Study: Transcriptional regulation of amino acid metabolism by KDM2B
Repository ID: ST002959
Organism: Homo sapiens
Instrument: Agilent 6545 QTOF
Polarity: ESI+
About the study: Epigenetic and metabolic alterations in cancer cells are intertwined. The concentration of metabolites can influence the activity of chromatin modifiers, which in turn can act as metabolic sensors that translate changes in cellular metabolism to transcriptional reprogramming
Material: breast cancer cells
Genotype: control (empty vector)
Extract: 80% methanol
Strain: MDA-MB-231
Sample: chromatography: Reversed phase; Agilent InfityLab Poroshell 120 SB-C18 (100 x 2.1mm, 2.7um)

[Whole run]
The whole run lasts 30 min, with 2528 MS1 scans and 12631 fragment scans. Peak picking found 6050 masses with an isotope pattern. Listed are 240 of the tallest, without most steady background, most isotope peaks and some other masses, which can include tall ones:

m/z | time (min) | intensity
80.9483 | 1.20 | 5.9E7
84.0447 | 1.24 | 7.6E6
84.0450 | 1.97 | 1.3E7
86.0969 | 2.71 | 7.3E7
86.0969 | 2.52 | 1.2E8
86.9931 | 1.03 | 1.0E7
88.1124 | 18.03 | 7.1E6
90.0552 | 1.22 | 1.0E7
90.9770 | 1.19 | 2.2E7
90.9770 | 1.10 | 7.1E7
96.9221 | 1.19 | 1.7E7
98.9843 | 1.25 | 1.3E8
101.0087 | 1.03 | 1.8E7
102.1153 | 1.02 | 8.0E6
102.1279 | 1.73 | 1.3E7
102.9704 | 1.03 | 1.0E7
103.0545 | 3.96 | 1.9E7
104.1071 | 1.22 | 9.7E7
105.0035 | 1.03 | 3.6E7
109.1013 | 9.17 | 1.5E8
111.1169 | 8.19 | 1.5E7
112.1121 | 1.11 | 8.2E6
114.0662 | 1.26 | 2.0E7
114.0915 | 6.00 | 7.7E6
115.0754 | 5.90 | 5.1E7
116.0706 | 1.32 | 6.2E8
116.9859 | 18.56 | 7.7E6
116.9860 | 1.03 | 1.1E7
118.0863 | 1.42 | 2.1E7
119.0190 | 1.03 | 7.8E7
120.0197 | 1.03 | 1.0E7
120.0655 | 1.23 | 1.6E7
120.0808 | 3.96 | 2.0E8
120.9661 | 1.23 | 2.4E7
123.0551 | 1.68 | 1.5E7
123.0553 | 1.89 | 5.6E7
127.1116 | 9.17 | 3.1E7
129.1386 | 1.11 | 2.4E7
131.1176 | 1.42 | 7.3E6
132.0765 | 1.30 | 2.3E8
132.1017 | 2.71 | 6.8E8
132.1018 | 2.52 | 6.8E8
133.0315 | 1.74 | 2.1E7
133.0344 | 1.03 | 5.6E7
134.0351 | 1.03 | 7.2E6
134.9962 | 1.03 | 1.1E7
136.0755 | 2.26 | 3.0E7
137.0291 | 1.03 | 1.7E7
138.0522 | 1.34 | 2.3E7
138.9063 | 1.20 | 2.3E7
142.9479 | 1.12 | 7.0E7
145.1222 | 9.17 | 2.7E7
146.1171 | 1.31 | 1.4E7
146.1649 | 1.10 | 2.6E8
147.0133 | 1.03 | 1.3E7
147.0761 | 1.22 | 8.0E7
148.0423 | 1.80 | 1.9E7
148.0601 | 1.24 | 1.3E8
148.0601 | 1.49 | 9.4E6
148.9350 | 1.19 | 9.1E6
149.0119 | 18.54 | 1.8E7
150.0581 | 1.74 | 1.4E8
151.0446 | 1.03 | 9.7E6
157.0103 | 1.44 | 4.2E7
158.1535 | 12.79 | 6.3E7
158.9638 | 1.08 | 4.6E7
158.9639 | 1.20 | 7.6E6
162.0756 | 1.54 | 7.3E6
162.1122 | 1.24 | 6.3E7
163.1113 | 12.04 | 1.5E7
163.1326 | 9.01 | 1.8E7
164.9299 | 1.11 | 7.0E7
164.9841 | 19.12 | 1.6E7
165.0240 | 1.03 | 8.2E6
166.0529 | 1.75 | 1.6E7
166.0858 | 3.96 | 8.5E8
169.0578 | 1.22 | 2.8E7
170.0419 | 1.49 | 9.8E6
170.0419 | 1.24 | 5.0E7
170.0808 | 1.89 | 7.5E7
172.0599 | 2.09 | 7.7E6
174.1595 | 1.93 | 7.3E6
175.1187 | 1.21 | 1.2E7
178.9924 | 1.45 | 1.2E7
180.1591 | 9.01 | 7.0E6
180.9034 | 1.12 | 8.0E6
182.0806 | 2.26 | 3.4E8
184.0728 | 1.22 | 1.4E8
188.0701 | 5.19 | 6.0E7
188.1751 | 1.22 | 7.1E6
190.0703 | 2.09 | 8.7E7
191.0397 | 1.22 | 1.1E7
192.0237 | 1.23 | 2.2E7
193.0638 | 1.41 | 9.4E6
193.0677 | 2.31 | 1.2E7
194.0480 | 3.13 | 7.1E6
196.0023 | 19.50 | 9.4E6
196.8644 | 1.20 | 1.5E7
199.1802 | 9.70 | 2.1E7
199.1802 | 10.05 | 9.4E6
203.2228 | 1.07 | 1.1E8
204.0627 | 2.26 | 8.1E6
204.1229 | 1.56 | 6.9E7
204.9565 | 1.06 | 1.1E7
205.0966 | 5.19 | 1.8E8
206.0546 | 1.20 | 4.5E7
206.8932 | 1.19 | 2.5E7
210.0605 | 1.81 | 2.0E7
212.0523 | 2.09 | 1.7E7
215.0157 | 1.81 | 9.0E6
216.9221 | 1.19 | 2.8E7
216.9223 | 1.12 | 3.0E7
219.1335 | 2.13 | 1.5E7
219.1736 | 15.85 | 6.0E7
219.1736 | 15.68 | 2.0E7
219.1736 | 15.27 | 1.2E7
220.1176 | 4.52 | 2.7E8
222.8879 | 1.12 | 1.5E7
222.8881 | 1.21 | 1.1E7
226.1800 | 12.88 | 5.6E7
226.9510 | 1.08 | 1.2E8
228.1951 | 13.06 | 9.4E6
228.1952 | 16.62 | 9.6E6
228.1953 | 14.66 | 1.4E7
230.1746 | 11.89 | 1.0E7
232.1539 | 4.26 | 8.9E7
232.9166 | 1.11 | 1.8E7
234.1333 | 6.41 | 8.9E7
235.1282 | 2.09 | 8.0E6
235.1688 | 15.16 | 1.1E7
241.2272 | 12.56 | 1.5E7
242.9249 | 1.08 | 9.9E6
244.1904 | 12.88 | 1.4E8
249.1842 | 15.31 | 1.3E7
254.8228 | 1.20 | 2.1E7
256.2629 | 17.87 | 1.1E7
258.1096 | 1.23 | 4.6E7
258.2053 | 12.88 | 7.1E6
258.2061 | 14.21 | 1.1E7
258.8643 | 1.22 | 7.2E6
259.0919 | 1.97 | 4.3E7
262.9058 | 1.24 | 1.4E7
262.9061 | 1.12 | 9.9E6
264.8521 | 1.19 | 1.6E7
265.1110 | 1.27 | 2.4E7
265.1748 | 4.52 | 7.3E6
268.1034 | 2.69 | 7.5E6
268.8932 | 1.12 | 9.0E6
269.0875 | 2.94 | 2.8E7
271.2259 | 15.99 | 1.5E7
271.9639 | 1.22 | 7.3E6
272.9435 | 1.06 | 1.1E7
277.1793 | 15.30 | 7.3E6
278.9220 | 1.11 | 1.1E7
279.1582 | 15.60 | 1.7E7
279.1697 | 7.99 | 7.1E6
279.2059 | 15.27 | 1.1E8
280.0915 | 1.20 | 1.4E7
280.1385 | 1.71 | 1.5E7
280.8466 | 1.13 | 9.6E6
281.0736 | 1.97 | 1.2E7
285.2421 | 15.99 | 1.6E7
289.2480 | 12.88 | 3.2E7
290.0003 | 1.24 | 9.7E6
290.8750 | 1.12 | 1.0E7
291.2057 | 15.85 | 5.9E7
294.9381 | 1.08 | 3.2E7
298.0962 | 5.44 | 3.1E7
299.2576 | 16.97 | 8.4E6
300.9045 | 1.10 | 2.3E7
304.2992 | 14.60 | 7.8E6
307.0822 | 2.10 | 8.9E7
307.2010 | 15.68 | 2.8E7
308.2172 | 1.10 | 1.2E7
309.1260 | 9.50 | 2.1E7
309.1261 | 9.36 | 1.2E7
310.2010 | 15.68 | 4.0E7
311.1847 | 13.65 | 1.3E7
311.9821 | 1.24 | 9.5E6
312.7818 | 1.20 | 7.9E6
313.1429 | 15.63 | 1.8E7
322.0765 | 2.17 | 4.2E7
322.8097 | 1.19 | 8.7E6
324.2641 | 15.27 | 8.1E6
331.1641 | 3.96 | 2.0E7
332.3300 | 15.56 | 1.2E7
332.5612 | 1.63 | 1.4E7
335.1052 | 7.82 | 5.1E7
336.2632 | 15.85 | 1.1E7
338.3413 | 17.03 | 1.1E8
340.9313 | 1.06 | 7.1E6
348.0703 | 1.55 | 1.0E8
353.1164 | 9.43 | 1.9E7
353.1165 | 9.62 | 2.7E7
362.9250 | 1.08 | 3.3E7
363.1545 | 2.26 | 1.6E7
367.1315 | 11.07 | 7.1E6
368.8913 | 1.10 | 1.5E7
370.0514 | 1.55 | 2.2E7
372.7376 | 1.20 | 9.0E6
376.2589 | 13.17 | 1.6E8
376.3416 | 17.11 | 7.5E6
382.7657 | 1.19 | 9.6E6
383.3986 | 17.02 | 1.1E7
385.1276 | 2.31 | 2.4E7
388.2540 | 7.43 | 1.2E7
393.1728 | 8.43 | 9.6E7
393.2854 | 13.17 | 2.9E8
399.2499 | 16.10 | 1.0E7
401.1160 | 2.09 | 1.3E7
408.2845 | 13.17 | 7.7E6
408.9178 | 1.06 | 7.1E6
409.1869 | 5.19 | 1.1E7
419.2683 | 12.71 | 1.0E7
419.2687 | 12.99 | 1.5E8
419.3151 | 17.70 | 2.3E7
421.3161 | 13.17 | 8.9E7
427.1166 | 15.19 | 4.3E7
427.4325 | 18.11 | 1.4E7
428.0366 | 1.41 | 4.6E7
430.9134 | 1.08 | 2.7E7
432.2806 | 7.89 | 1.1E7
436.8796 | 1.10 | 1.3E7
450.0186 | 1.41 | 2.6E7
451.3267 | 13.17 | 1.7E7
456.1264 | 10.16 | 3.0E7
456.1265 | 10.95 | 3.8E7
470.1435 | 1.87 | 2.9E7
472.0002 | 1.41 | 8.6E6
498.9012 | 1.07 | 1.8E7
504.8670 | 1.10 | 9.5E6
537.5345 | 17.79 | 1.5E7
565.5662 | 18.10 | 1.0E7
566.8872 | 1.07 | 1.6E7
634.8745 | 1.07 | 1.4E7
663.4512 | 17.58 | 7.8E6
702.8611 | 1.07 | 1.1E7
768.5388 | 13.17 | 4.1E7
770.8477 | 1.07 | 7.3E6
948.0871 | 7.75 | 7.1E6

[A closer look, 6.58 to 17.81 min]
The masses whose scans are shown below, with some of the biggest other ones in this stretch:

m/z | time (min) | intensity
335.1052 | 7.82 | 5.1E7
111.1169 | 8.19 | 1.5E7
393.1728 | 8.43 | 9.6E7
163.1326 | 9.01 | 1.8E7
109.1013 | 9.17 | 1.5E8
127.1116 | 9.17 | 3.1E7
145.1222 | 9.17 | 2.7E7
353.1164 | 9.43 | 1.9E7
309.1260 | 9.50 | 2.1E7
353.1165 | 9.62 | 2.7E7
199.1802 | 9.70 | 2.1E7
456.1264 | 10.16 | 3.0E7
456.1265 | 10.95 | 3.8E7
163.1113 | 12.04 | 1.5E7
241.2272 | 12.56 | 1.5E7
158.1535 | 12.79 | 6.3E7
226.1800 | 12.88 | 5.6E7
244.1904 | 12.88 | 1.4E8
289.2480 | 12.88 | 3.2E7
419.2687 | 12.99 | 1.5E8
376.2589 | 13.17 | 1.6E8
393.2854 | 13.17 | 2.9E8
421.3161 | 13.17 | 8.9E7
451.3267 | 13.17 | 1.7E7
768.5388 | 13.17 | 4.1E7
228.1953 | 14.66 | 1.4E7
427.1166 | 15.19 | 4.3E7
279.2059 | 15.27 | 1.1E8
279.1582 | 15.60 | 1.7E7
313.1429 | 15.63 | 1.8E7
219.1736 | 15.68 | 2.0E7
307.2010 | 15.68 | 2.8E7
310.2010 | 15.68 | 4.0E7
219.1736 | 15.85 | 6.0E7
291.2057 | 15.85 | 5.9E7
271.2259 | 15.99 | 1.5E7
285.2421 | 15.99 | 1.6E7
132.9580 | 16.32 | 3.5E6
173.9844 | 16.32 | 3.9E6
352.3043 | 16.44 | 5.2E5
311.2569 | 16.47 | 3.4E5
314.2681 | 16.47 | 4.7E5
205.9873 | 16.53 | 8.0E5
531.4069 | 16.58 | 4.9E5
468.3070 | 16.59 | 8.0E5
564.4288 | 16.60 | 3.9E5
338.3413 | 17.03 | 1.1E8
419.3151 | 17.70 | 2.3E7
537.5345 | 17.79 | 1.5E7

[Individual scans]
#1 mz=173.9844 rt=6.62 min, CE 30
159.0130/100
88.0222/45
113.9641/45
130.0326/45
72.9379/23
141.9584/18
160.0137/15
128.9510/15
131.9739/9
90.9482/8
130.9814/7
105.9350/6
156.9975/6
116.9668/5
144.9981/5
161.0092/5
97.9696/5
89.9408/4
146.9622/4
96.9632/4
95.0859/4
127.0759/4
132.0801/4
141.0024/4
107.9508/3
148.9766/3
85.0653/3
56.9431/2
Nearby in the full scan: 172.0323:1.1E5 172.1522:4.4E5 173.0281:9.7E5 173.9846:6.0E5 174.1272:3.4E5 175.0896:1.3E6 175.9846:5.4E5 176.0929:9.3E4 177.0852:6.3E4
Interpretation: Likely inorganic or metal-containing ion. (p = 0.80)

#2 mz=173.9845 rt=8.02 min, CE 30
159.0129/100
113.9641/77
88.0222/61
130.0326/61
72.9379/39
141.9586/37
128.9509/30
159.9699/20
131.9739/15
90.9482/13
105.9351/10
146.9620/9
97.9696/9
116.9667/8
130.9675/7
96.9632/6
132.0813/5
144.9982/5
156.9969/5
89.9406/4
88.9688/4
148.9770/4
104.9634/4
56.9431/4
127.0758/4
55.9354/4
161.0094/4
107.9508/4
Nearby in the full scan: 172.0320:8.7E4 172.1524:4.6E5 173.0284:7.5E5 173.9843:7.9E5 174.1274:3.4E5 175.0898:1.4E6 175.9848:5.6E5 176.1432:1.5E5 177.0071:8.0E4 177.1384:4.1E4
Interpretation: Likely inorganic or metal-containing ion. (p = 0.80)

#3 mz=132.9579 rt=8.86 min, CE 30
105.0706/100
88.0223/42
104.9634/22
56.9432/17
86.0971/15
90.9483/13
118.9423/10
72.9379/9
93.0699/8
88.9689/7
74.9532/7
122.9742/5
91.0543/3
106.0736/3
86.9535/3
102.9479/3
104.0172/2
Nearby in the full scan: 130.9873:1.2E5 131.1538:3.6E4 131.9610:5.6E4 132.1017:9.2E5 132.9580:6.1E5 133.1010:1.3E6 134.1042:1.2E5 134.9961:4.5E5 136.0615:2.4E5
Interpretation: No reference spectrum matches. No formula scored well. The spectrum may be mixed.

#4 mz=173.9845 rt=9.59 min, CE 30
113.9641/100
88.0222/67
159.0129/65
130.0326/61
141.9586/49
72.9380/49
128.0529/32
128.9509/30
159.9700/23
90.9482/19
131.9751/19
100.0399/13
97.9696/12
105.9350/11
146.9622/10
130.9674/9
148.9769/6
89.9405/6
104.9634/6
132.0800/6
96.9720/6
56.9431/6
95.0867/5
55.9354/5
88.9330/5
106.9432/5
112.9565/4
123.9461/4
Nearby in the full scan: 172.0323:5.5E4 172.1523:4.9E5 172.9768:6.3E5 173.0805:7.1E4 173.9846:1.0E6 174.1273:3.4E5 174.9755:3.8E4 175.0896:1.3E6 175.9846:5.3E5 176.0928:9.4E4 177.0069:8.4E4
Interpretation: Likely inorganic or metal-containing ion. (p = 0.80)

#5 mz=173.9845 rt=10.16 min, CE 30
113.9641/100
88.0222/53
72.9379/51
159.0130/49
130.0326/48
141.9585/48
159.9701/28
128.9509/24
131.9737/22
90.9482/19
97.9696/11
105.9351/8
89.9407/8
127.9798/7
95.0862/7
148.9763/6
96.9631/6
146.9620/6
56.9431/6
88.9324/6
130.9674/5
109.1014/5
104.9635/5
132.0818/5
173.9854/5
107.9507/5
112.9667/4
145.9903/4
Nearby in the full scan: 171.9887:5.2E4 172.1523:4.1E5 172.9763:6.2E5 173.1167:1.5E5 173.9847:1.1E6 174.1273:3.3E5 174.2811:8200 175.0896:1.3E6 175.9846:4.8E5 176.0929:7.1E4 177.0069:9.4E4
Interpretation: Likely inorganic or metal-containing ion. (p = 0.80)

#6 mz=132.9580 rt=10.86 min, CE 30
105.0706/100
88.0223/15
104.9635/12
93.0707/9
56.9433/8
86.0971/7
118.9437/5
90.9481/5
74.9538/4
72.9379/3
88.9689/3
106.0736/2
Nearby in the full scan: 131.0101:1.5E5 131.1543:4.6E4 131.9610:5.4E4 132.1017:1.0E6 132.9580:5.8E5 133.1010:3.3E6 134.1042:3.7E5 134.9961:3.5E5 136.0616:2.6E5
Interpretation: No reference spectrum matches. No formula scored well. The spectrum may be mixed.

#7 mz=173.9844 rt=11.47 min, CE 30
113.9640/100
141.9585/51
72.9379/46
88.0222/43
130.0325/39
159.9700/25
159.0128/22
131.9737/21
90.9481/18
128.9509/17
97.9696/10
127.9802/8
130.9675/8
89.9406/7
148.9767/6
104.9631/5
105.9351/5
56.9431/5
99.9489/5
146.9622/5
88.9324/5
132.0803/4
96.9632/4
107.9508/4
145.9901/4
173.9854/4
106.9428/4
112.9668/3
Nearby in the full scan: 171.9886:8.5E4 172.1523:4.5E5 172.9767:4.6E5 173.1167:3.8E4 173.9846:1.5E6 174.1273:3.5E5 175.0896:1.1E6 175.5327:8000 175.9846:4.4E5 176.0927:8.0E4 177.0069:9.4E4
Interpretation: Likely inorganic or metal-containing ion. (p = 0.80)

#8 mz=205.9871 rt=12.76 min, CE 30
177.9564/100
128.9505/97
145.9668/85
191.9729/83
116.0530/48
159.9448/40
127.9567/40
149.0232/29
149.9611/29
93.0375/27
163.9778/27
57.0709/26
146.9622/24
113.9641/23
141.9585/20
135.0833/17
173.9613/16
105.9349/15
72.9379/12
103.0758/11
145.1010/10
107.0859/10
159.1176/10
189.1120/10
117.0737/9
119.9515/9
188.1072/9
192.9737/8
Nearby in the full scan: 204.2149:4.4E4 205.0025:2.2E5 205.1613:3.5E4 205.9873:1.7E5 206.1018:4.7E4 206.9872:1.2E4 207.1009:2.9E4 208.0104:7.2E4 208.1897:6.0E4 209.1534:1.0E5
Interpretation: Likely inorganic or metal-containing ion. (p = 0.80)

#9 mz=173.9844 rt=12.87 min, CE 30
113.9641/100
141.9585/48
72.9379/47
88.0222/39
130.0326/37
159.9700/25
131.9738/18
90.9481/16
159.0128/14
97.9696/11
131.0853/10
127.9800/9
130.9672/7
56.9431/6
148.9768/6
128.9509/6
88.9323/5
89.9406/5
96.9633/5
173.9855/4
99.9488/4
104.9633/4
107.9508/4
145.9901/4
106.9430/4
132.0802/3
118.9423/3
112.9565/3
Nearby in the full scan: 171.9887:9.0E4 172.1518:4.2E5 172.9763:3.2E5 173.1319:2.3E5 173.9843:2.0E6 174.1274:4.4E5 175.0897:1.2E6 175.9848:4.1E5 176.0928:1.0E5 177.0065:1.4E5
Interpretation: Likely inorganic or metal-containing ion. (p = 0.80)

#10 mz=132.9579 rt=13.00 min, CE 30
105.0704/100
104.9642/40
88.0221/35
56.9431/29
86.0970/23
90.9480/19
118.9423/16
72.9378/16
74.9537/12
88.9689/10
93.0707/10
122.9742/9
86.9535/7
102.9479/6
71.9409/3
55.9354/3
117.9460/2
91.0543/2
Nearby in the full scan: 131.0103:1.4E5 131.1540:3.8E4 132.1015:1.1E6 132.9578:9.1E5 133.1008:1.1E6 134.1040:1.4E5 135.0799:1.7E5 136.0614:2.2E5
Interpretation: Likely inorganic or metal-containing ion. This scan alone may not settle the call. (p = 0.78) The spectrum may be mixed.

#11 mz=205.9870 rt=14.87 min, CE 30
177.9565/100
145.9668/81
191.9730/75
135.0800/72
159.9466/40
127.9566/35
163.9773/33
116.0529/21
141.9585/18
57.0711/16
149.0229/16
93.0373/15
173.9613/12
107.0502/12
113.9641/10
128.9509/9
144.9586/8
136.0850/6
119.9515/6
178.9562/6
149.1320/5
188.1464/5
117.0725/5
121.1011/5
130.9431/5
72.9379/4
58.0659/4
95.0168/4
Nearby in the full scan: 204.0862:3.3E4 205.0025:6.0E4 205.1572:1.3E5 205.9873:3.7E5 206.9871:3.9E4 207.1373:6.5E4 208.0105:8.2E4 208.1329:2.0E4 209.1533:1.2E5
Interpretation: Likely inorganic or metal-containing ion. (p = 0.80)

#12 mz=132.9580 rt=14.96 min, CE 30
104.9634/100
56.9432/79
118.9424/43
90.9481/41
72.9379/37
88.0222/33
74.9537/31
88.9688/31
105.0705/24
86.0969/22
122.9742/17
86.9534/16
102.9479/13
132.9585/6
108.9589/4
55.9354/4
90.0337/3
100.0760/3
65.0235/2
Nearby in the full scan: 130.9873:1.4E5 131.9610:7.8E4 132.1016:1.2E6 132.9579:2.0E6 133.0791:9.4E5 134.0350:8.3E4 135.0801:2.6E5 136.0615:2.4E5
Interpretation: Likely inorganic or metal-containing ion. (p = 0.80)

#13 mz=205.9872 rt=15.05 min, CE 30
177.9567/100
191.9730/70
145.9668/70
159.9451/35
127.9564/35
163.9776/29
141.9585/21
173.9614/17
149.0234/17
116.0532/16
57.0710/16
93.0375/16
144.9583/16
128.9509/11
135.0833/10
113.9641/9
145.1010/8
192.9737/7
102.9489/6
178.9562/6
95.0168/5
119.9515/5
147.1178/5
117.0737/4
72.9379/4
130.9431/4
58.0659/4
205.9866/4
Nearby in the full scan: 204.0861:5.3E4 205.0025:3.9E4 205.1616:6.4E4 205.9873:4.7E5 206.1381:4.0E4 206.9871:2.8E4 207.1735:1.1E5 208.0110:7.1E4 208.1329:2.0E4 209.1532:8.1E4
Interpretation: Likely inorganic or metal-containing ion. (p = 0.80)

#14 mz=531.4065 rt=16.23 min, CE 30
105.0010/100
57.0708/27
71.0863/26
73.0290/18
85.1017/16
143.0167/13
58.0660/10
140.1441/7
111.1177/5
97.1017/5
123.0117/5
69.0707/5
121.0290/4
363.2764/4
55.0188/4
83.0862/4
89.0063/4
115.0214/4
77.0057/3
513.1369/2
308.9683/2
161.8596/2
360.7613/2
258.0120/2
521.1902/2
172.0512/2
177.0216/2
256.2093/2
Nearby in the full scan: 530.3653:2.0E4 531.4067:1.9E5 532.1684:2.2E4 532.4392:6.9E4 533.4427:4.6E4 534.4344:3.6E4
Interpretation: [M+H]+ of C30H58O5S; probably CCCCCCCCCCCCOC(=O)CCSCCC(=O)OCCCCCCC(O)CCCCC or a near isomer. (p = 0.84) Class: Carboxylic acids and derivatives.

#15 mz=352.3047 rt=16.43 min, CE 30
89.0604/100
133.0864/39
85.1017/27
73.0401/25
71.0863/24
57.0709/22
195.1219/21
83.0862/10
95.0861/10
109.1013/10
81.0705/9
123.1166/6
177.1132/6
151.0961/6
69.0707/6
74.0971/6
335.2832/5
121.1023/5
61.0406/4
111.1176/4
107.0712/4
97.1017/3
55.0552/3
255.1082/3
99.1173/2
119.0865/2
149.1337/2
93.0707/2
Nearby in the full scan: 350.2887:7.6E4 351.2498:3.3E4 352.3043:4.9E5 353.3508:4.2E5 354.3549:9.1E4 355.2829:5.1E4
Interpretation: Likely formula C18H38O5 ([M+NH4]+, ion C18H42NO5+). (p = 0.95).
Ranked candidates for C18H38O5 [M+NH4]+:
- 0.15 2-[2-[2-(2-decoxyethoxy)ethoxy]ethoxy]ethanol, CCCCCCCCCCOCCOCCOCCOCCO
- 0.85 other

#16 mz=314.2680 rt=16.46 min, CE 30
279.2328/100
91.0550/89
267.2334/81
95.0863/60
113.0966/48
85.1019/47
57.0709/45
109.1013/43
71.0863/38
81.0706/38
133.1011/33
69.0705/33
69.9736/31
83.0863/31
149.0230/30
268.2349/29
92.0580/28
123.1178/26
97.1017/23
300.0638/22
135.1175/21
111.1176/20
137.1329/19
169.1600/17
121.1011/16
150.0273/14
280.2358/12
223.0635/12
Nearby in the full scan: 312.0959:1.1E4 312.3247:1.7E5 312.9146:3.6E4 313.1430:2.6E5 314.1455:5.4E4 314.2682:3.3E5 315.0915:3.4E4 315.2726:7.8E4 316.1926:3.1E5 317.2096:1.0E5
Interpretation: Composition C18H36NO3+; not identified further. This ion alone may not settle the call. (p = 0.97)

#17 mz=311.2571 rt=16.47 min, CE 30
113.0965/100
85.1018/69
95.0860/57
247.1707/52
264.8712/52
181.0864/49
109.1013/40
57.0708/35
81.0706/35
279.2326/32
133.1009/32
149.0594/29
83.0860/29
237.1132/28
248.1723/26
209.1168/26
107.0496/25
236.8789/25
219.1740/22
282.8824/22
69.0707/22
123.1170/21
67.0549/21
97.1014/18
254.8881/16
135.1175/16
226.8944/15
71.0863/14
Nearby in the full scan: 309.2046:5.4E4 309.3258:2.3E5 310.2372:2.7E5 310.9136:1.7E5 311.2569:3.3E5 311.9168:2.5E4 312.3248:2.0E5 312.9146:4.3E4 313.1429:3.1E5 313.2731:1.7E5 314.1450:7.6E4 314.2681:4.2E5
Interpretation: Fragment formulas: 113.0965 C7H13O+, 95.0860 C7H11+, 85.1018 C6H13+. Composition C19H35O3+; not identified further. (p = 0.95)

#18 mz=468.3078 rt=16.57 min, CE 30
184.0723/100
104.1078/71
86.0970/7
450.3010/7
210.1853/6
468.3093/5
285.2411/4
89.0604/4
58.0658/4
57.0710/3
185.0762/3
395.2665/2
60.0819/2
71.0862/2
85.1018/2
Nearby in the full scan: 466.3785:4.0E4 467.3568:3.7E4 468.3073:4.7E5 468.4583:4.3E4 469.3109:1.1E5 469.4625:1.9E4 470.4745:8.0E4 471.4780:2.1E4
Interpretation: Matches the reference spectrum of LPC 14:0: C22H47NO7P, ion [M]+. The spectrum gives chain length, not branching or attachment site. (lysophosphatidylcholine)

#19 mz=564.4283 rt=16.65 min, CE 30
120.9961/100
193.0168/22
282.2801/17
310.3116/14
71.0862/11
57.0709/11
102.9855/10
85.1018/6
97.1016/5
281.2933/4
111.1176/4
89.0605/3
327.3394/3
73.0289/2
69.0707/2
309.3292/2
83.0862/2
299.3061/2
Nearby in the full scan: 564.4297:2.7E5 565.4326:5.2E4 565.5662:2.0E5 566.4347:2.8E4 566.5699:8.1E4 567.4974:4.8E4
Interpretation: Likely formula C30H58O6S ([M+NH4]+, ion C30H62NO6S+). (p = 0.96).
Ranked candidates for C30H58O6S [M+NH4]+:
- 0.15 Propanoic acid, 3,3'-sulfonylbis-, didodecyl ester, CCCCCCCCCCCCOC(=O)CCS(=O)(=O)CCC(=O)OCCCCCCCCCCCC
- 0.03 CCCCCCCCCCC(C)OC(=O)CCS(=O)(=O)CCC(=O)OC(C)CCCCCCCCCC (in silico)
- 0.82 other

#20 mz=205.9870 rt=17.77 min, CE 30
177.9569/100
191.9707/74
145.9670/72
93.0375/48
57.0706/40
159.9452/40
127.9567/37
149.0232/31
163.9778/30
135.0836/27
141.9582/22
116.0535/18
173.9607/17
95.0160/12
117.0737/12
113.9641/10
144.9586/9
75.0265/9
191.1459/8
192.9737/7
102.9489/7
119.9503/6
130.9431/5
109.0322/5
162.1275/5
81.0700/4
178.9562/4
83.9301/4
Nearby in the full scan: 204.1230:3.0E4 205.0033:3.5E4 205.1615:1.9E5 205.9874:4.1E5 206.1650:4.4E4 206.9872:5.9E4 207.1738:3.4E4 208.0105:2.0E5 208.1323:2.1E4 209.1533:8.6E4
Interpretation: Likely inorganic or metal-containing ion. (p = 0.80)

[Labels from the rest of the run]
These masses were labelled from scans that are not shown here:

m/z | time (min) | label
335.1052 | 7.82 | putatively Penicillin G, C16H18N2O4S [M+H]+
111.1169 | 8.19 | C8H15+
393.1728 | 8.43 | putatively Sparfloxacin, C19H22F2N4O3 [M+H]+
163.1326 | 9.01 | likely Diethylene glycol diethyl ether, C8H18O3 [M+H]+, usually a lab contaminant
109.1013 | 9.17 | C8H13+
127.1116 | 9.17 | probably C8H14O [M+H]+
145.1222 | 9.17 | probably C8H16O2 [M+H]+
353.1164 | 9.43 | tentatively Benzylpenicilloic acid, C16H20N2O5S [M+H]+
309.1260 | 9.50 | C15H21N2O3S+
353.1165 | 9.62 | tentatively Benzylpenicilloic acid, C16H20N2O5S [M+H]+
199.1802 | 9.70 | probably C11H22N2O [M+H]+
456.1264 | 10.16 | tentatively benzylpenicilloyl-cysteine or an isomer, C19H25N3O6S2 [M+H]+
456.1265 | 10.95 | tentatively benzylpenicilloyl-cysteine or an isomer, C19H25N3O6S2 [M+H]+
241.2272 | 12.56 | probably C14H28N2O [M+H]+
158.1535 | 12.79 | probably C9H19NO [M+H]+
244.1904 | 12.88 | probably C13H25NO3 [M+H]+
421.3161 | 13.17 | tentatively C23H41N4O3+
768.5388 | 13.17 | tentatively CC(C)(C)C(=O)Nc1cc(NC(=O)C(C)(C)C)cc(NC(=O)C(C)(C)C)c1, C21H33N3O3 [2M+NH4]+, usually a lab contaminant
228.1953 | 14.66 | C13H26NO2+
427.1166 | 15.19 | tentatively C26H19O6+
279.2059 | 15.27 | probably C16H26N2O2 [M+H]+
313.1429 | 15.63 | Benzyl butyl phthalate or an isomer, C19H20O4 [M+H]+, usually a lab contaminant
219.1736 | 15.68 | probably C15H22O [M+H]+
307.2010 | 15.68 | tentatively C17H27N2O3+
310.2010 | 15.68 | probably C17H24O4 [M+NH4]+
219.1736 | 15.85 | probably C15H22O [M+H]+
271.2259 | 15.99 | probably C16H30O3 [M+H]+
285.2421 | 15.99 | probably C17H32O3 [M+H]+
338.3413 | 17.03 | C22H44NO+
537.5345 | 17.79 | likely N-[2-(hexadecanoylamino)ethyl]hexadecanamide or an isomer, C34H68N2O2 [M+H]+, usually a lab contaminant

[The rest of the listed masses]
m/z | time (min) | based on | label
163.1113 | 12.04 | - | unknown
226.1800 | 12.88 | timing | probably [M+H-H2O]+ of the molecule that gives 244.1904 (C13H25NO3)
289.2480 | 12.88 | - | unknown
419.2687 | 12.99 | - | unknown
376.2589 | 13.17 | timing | probably [M+H]+ of the molecule that gives 768.5388 (C21H33N3O3), usually a lab contaminant
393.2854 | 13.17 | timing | probably [M+NH4]+ of the molecule that gives 768.5388 (C21H33N3O3), usually a lab contaminant
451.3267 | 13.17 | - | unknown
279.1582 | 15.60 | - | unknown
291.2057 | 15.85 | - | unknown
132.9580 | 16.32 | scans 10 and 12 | probably an inorganic or metal-containing ion
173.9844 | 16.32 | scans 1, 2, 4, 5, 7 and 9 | probably an inorganic or metal-containing ion
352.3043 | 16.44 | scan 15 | probably C18H38O5 [M+NH4]+
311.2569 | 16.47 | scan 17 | C19H35O3+
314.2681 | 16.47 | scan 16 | probably C18H36NO3+
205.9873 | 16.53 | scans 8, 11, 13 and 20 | probably an inorganic or metal-containing ion
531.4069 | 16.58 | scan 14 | likely CCCCCCCCCCCCOC(=O)CCSCCC(=O)OCCCCCCC(O)CCCCC or an isomer, C30H58O5S [M+H]+, usually a lab contaminant
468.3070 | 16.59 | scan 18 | putatively LPC 14:0, C22H47NO7P [M]+
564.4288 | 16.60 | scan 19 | probably C30H58O6S [M+NH4]+
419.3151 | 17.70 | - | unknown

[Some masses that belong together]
- At 12.88 min, 2 masses probably come from one molecule, C13H25NO3: 244.1904 [M+H]+ and 226.1800 [M+H-H2O]+.
- At 13.17 min, 3 masses probably come from one molecule, tentatively CC(C)(C)C(=O)Nc1cc(NC(=O)C(C)(C)C)cc(NC(=O)C(C)(C)C)c1 (C21H33N3O3), usually a lab contaminant: 768.5388 [2M+NH4]+, 376.2589 [M+H]+ and 393.2854 [M+NH4]+.